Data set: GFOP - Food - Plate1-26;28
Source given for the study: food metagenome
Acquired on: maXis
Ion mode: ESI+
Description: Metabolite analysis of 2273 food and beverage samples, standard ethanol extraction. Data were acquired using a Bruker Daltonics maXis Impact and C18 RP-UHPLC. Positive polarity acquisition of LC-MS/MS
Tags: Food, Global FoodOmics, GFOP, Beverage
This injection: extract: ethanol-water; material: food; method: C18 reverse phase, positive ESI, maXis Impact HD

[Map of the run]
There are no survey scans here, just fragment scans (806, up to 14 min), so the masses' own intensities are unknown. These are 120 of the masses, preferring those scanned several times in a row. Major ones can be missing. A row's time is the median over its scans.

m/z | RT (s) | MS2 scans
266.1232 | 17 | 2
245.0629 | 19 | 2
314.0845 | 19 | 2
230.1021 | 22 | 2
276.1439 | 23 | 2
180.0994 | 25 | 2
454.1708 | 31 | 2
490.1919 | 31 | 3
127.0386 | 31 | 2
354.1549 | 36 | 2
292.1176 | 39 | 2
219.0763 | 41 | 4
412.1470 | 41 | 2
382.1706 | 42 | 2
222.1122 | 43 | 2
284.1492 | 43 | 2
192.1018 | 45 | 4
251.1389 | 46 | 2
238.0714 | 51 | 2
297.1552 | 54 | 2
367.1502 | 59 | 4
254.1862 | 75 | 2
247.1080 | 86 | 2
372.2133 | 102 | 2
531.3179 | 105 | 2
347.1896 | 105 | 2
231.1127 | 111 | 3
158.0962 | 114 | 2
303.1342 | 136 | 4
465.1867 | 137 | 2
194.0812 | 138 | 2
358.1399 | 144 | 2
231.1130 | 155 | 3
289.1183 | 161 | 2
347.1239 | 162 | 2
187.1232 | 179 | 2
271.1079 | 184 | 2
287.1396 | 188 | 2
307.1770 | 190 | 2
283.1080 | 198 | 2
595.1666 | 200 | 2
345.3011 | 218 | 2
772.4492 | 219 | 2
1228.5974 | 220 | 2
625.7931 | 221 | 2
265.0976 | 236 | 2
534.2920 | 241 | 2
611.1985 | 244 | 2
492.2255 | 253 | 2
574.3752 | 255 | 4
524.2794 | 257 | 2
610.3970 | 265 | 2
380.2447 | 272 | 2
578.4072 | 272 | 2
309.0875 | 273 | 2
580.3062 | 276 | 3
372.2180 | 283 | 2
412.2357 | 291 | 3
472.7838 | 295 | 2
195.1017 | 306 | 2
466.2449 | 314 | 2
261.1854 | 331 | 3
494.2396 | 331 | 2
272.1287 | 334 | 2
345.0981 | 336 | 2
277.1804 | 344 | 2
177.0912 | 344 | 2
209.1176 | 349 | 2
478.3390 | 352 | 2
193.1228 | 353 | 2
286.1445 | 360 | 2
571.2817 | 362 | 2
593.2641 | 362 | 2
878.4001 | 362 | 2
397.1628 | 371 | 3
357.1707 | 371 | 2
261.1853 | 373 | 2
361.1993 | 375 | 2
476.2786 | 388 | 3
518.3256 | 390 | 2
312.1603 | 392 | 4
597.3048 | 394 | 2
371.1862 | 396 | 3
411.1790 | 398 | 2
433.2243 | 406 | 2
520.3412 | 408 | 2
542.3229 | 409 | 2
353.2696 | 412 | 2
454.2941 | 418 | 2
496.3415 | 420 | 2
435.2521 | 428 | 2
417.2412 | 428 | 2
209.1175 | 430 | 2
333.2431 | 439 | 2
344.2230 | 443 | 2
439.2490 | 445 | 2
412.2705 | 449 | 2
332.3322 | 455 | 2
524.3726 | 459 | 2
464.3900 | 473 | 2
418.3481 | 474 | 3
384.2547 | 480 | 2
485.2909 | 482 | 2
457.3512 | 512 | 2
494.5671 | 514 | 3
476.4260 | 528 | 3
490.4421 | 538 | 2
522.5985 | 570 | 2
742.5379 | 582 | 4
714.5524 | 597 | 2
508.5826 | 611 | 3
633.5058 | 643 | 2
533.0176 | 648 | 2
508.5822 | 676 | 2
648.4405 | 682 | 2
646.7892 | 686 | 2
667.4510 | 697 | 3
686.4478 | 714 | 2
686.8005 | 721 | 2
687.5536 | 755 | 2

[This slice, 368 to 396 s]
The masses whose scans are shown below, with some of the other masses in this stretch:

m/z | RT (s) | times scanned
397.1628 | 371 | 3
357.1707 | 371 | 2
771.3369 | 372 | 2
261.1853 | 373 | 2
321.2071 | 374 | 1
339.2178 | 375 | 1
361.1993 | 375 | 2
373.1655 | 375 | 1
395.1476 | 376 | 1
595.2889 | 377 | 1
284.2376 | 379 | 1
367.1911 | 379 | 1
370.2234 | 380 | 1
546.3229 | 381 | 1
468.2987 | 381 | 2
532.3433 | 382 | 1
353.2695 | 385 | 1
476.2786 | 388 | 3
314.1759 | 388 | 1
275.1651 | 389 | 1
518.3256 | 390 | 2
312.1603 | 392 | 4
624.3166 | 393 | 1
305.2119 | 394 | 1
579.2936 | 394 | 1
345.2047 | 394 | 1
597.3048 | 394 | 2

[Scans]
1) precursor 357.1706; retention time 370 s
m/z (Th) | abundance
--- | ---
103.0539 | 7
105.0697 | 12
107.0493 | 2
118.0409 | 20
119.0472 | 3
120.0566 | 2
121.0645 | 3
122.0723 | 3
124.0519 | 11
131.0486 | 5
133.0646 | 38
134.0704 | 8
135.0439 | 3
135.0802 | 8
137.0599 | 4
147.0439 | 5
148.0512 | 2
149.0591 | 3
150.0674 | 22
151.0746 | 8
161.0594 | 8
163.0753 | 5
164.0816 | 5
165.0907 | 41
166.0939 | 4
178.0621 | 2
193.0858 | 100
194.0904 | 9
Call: 4-[2-(2,6-dimethoxy-4-prop-2-enylphenoxy)-1-hydroxypropyl]-2-methoxyphenol, C21H26O6, [M+H-H2O]+, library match (level 2). SMILES C=CCc1cc(OC)c(OC(C)C(O)c2ccc(O)c(OC)c2)c(OC)c1 Stereochemistry is not determined. Compound class: Lignans, neolignans and related compounds.
Peak assignments:
  103.0539 C8H7+
  105.0697 C8H9+
  107.0493 C7H7O+ hydroxybenzyl
  118.0409 C8H6O+•
  121.0645 C8H9O+
  124.0519 C7H8O2+•
  131.0486 C9H7O+
  133.0646 C9H9O+
  135.0439 C8H7O2+
  135.0802 C9H11O+
  137.0599 C8H9O2+
  147.0439 C9H7O2+
  149.0591 C9H9O2+
  150.0674 C9H10O2+•
  151.0746 C9H11O2+
  161.0594 C10H9O2+
  163.0753 C10H11O2+
  165.0907 C10H13O2+
  193.0858 C11H13O3+

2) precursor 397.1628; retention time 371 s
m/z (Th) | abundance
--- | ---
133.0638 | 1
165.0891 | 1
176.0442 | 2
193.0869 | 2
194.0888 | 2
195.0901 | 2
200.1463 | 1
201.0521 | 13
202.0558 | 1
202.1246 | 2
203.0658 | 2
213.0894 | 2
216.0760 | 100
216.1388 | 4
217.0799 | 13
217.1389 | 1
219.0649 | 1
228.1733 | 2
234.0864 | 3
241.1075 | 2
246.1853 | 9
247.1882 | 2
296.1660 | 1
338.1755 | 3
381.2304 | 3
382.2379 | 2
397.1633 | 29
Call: Best ion formula, uncertain: C21H26NaO6+. This scan alone may not settle the call.
Peak assignments:
  201.0521 C10H10NaO3+
  216.0760 C11H13NaO3+•
  397.1633 precursor

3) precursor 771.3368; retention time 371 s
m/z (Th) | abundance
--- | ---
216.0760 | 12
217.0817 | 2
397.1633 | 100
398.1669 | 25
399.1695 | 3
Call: Appears at about the same time as scan 1, and together they fit one molecule, C21H26O6, as [M+H-H2O]+ there and [2M+Na]+ here. The ion is then C42H52NaO12+.
Peak assignments:
  216.0760 C11H13NaO3+•

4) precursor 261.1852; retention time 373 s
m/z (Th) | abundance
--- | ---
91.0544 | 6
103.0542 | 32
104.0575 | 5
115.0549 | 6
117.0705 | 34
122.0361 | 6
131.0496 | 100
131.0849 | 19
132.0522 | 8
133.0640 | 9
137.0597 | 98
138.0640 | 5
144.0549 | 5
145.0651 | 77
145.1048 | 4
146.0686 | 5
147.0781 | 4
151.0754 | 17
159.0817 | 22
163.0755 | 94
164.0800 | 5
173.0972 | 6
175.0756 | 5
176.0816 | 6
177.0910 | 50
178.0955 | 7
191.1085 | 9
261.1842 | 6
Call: [M+H-H2O]+ of C17H26O3; a weak lead is Paradol, CCCCCCCC(=O)CCc1ccc(O)c(OC)c1 or something close to it. Class: Phenols.
Peak assignments:
  91.0544 C7H7+
  103.0542 C8H7+
  115.0549 C9H7+
  117.0705 C9H9+
  131.0496 C9H7O+
  131.0849 C10H11+
  133.0640 C9H9O+
  137.0597 C8H9O2+
  145.0651 C10H9O+
  151.0754 C9H11O2+
  163.0755 C10H11O2+ (loss of C7H14)
  175.0756 C11H11O2+ (loss of C6H14)
  177.0910 C11H13O2+ (loss of C6H12)
  261.1842 precursor
Possible structures for C17H26O3 [M+H-H2O]+ (probability):
  Paradol, CCCCCCCC(=O)CCc1ccc(O)c(OC)c1 (0.39)
  something else (0.61)

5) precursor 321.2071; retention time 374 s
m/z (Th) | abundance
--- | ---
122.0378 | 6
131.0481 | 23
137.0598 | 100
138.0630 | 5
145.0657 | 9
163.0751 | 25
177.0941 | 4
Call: Ion formula C19H29O4+; adduct and structure open.
Peak assignments:
  137.0598 C8H9O2+
  145.0657 C10H9O+
  163.0751 C10H11O2+

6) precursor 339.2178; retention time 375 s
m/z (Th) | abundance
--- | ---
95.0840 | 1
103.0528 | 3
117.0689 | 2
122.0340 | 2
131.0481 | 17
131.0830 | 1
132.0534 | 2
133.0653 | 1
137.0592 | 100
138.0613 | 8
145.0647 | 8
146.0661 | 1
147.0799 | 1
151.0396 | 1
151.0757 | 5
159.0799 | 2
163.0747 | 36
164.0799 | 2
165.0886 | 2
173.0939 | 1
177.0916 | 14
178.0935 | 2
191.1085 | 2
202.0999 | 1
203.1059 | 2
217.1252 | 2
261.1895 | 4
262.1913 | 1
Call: Ion C19H31O5+, likely [M+H]+ of C19H30O5; structure open.
Peak assignments:
  137.0592 C8H9O2+
  145.0647 C10H9O+
  151.0757 C9H11O2+
  163.0747 C10H11O2+
  177.0916 C11H13O2+
Possible structures for C19H30O5 [M+H]+ (probability):
  [6]-Gingerdiol 3-monoacetate, CCCCCC(O)CC(CCc1ccc(O)c(OC)c1)OC(C)=O (0.08)
  CCCCCC(CC(O)CCc1ccc(O)c(OC)c1)OC(C)=O (0.06)
  something else (0.86)

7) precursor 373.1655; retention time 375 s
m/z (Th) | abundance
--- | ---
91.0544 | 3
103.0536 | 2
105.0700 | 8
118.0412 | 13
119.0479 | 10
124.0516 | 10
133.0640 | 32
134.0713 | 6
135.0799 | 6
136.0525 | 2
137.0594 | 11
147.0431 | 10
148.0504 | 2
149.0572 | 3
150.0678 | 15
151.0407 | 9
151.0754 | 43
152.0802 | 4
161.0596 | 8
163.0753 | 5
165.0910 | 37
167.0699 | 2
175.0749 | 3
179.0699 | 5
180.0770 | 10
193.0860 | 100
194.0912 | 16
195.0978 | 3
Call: Level 3: related to the [M+H-H2O]+ ion of 2-(4-Allyl-2,6-dimethoxyphenoxy)-1-(3,4,5-trimethoxyphenyl)-1-propanol, C=CCc1cc(OC)c(OC(C)C(O)c2cc(OC)c(OC)c(OC)c2)c(OC)c1, with -C2H4 (-28.0313 Da). 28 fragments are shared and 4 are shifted. Ion formula C21H25O6+. The formula is firmer than the structure.
Peak assignments:
  91.0544 C7H7+
  103.0536 C8H7+
  105.0700 C8H9+
  118.0412 C8H6O+•
  133.0640 C9H9O+
  135.0799 C9H11O+
  137.0594 C8H9O2+
  150.0678 C9H10O2+•
  151.0754 C9H11O2+
  161.0596 C10H9O2+
  163.0753 C10H11O2+
  165.0910 C10H13O2+
  167.0699 C9H11O3+
  179.0699 C10H11O3+
  193.0860 C11H13O3+

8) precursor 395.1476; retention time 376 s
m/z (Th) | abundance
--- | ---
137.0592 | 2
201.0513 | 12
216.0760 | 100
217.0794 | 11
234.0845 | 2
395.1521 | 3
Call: [M+Na]+ of C21H24O6; a weak lead is C=CCc1cc(OC)c(OC(C)C(O)c2ccc3c(c2)OCO3)c(OC)c1 or something close to it.
Peak assignments:
  201.0513 C10H10NaO3+
  216.0760 C11H13NaO3+•
Possible structures for C21H24O6 [M+Na]+ (probability):
  C=CCc1cc(OC)c(OC(C)C(O)c2ccc3c(c2)OCO3)c(OC)c1 (0.35)
  something else (0.65)

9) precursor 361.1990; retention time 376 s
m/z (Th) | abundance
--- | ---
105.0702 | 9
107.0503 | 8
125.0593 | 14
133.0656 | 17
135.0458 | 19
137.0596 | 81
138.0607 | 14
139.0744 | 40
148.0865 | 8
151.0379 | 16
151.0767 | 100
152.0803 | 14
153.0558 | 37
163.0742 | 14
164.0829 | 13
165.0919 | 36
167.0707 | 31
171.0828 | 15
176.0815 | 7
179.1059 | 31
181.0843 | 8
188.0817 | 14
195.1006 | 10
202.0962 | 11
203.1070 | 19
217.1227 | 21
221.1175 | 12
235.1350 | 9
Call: Appears at about the same time as scan 6, and the two masses fit one molecule, C19H30O5, as [M+H]+ there and [M+Na]+ here. That would make the ion C19H30NaO5+.
Peak assignments:
  105.0702 C8H9+
  125.0593 C7H9O2+
  133.0656 C9H9O+
  137.0596 C8H9O2+
  139.0744 C8H11O2+
  164.0829 C10H12O2+•
  165.0919 C10H13O2+
  167.0707 C9H11O3+
  179.1059 C11H15O2+
  181.0843 C8H14NaO3+
  188.0817 C10H13NaO2+•
  195.1006 C11H15O3+
  202.0962 C11H15NaO2+•
  203.1070 C13H15O2+
  217.1227 C14H17O2+
  221.1175 C13H17O3+
Possible structures for C19H30O5 [M+Na]+ (probability):
  CCCCCC(CC(O)CCc1ccc(O)c(OC)c1)OC(C)=O (0.14)
  [6]-Gingerdiol 3-monoacetate, CCCCCC(O)CC(CCc1ccc(O)c(OC)c1)OC(C)=O (0.05)
  something else (0.81)

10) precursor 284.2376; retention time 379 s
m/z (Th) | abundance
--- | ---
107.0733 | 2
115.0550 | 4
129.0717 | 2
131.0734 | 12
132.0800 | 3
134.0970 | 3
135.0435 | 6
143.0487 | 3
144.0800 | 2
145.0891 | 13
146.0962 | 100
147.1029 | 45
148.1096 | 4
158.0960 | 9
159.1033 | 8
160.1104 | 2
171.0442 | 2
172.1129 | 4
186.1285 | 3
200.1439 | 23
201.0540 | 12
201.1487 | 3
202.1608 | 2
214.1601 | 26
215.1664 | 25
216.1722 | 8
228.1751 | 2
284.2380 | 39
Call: Ion formula C20H30N+; adduct and structure open.
Peak assignments:
  115.0550 C9H7+
  131.0734 C9H9N+•
  145.0891 C10H11N+•
  146.0962 C10H12N+
  158.0960 C11H12N+
  172.1129 C12H14N+
  200.1439 C14H18N+ (loss of C6H12)
  215.1664 C15H21N+•
  284.2380 precursor

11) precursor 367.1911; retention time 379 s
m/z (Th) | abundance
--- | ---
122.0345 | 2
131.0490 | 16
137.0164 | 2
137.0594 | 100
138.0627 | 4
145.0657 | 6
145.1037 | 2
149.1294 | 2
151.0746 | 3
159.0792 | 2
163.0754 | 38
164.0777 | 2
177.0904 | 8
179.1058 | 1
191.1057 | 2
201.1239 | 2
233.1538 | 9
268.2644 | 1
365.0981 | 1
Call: Ion formula C23H27O4+; adduct and structure open.
Peak assignments:
  131.0490 C9H7O+
  137.0594 C8H9O2+
  145.0657 C10H9O+
  163.0754 C10H11O2+
  177.0904 C11H13O2+
  233.1538 C15H21O2+

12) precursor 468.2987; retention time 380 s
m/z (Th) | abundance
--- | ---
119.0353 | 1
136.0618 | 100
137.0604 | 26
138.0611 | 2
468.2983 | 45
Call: Best ion formula, uncertain: C26H38N5O3+.
Peak assignments:
  136.0618 C5H6N5+
  137.0604 C8H9O2+
  468.2983 precursor

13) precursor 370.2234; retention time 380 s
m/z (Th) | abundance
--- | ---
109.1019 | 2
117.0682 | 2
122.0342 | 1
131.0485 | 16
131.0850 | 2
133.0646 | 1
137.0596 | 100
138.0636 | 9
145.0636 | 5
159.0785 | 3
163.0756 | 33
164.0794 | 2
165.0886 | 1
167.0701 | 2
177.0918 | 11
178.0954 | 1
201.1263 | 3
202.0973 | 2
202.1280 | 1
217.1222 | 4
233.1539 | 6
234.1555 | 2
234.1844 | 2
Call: [M+NH4]+ of C19H28O6; best candidate, uncertain: [4]-Gingerdiol 3,5-diacetate, CCCC(CC(CCc1ccc(O)c(OC)c1)OC(C)=O)OC(C)=O. Class: Phenols.
Peak assignments:
  131.0485 C9H7O+
  137.0596 C8H9O2+
  163.0756 C10H11O2+
  177.0918 C11H13O2+
  233.1539 C15H21O2+
Possible structures for C19H28O6 [M+NH4]+ (probability):
  [4]-Gingerdiol 3,5-diacetate, CCCC(CC(CCc1ccc(O)c(OC)c1)OC(C)=O)OC(C)=O (0.54)
  CCCC(CC(CCc1ccc(OC)c(O)c1)OC(C)=O)OC(C)=O (0.13)
  something else (0.33)

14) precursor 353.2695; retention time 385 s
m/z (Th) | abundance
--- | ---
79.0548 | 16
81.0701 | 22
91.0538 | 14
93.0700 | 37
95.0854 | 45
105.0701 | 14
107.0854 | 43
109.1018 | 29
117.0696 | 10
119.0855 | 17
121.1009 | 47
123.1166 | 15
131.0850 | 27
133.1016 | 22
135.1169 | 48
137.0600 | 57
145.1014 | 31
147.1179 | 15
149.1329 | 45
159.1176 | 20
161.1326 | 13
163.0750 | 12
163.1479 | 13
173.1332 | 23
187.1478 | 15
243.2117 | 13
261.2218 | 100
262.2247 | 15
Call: Ion formula C21H37O4+; adduct and structure open. Class: Fatty Acyls.
Peak assignments:
  79.0548 C6H7+
  81.0701 C6H9+
  91.0538 C7H7+
  93.0700 C7H9+
  95.0854 C7H11+
  105.0701 C8H9+
  107.0854 C8H11+
  109.1018 C8H13+
  117.0696 C9H9+
  119.0855 C9H11+
  121.1009 C9H13+
  123.1166 C9H15+
  131.0850 C10H11+
  133.1016 C10H13+
  135.1169 C10H15+
  137.0600 C8H9O2+
  145.1014 C11H13+
  149.1329 C11H17+
  159.1176 C12H15+
  161.1326 C12H17+
  163.0750 C10H11O2+
  163.1479 C12H19+
  173.1332 C13H17+
  187.1478 C14H19+
  243.2117 C18H27+
  261.2218 C18H29O+ (loss of C3H8O3)

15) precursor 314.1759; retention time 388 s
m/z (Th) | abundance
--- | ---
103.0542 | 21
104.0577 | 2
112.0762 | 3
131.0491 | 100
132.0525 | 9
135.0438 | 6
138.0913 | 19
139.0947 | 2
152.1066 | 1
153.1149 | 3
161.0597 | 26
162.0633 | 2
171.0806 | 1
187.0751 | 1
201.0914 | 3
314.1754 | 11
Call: Ion formula C19H24NO3+; adduct and structure open. Class: Benzodioxoles.
Peak assignments:
  103.0542 C8H7+
  131.0491 C9H7O+
  135.0438 C8H7O2+
  138.0913 C8H12NO+
  161.0597 C10H9O2+
  314.1754 precursor

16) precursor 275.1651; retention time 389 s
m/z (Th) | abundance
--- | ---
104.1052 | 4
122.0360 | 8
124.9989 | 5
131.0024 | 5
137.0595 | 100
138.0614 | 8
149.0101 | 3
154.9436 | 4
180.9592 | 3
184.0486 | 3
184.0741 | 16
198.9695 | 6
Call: Best ion formula, uncertain: C17H23O3+.
Peak assignments:
  137.0595 C8H9O2+
Possible structures for C17H22O3 [M+H]+ (probability):
  2-Butyl-5-[2-(4-hydroxy-3-methoxyphenyl)ethyl]furan, CCCCc1ccc(CCc2ccc(O)c(OC)c2)o1 (0.18)
  something else (0.82)

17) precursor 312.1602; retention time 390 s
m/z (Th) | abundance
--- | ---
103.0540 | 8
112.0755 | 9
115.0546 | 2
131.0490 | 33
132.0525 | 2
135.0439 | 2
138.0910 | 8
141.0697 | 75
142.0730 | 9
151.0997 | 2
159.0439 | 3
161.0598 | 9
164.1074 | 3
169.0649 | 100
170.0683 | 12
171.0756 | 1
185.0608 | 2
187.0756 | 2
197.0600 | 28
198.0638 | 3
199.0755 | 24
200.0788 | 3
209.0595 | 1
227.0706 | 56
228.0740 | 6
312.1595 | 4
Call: Ion formula C19H22NO3+; adduct and structure open. Class: Benzodioxoles.
Peak assignments:
  103.0540 C8H7+
  112.0755 C6H10NO+
  131.0490 C9H7O+
  138.0910 C8H12NO+
  141.0697 C11H9+
  161.0598 C10H9O2+
  169.0649 C12H9O+
  197.0600 C13H9O2+
  199.0755 C13H11O2+
  227.0706 C14H11O3+ (loss of C5H11N)
  312.1595 precursor

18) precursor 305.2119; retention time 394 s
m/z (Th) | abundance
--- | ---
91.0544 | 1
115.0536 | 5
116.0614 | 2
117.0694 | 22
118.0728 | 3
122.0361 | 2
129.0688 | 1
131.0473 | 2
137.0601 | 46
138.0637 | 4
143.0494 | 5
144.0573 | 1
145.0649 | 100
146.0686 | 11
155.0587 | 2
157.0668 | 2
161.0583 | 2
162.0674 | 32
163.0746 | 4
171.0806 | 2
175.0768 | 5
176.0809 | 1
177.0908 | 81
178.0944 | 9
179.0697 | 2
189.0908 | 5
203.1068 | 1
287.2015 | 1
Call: Likely 8-Gingerol, CCCCCCCC(O)CC(=O)CCc1ccc(O)c(OC)c1 (C19H30O4, [M+H-H2O]+). Class: Phenols.
Peak assignments:
  115.0536 C9H7+
  117.0694 C9H9+
  137.0601 C8H9O2+
  143.0494 C10H7O+
  145.0649 C10H9O+
  162.0674 C10H10O2+•
  163.0746 C10H11O2+
  177.0908 C11H13O2+
  189.0908 C12H13O2+
Possible structures for C19H30O4 [M+H-H2O]+ (probability):
  8-Gingerol, CCCCCCCC(O)CC(=O)CCc1ccc(O)c(OC)c1 (0.73)
  something else (0.27)

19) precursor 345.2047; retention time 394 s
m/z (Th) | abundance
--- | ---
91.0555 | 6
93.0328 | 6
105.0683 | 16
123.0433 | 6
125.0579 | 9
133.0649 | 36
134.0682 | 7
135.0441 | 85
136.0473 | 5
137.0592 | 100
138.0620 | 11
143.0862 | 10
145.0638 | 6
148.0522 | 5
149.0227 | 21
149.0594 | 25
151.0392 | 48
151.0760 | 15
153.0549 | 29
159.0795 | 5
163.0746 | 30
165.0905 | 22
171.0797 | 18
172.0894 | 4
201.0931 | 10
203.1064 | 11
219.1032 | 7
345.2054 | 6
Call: Best ion formula, uncertain: C19H30NaO4+. Another ion of the same compound would help confirm this.
Peak assignments:
  93.0328 C6H5O+
  123.0433 C7H7O2+
  125.0579 C5H10NaO2+
  133.0649 C9H9O+
  135.0441 C8H7O2+
  137.0592 C8H9O2+
  143.0862 C11H11+
  145.0638 C10H9O+
  149.0227 C8H5O3+
  149.0594 C9H9O2+
  151.0392 C8H7O3+
  151.0760 C9H11O2+
  153.0549 C8H9O3+
  159.0795 C11H11O+
  163.0746 C10H11O2+
  165.0905 C10H13O2+
  171.0797 C12H11O+
  203.1064 C13H15O2+
  345.2054 precursor

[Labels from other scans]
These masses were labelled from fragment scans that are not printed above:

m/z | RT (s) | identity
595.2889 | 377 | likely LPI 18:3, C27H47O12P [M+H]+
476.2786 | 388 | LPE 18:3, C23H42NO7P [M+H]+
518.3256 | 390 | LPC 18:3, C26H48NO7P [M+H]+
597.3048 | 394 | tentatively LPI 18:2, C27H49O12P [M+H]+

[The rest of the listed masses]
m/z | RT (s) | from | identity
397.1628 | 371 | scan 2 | tentatively C21H26NaO6+
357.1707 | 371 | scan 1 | putatively 4-[2-(2,6-dimethoxy-4-prop-2-enylphenoxy)-1-hydroxypropyl]-2-methoxyphenol, C21H26O6 [M+H-H2O]+
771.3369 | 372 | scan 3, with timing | probably [2M+Na]+ of the molecule that gives 357.1707 (C21H26O6)
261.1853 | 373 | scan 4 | tentatively Paradol or an isomer, C17H26O3 [M+H-H2O]+
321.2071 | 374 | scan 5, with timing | probably [M+H-H2O]+ of the molecule that gives 339.2178 (C19H30O5)
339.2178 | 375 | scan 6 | probably C19H30O5 [M+H]+
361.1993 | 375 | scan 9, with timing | probably [M+Na]+ of the molecule that gives 339.2178 (C19H30O5)
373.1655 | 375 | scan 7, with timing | probably [M+H]+ of the molecule that gives 395.1476 (C21H24O6)
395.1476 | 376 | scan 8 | tentatively C=CCc1cc(OC)c(OC(C)C(O)c2ccc3c(c2)OCO3)c(OC)c1 or an isomer, C21H24O6 [M+Na]+
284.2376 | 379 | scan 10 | C20H30N+
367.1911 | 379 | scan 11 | C23H27O4+
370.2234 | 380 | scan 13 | tentatively [4]-Gingerdiol 3,5-diacetate, C19H28O6 [M+NH4]+
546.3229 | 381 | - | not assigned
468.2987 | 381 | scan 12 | tentatively C26H38N5O3+
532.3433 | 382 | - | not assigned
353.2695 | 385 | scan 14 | C21H37O4+
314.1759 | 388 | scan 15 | C19H24NO3+
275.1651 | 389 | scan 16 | tentatively C17H23O3+
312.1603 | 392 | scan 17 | C19H22NO3+
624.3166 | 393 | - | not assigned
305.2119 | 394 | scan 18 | likely 8-Gingerol, C19H30O4 [M+H-H2O]+
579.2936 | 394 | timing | probably [M+H-H2O]+ of the molecule that gives 597.3048 (tentatively LPI 18:2)
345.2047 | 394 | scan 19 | tentatively C19H30NaO4+

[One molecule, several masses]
- At 371 s, 2 masses probably come from one molecule, putatively 4-[2-(2,6-dimethoxy-4-prop-2-enylphenoxy)-1-hydroxypropyl]-2-methoxyphenol (C21H26O6): 357.1707 [M+H-H2O]+ and 771.3369 [2M+Na]+.
- At 375 s, 3 masses probably come from one molecule, C19H30O5: 339.2178 [M+H]+, 361.1993 [M+Na]+ and 321.2071 [M+H-H2O]+.
- At 376 s, 2 masses probably come from one molecule, tentatively C=CCc1cc(OC)c(OC(C)C(O)c2ccc3c(c2)OCO3)c(OC)c1 or an isomer (C21H24O6): 395.1476 [M+Na]+ and 373.1655 [M+H]+.
- At 394 s, 2 masses probably come from one molecule, tentatively LPI 18:2 (C27H49O12P): 597.3048 [M+H]+ and 579.2936 [M+H-H2O]+.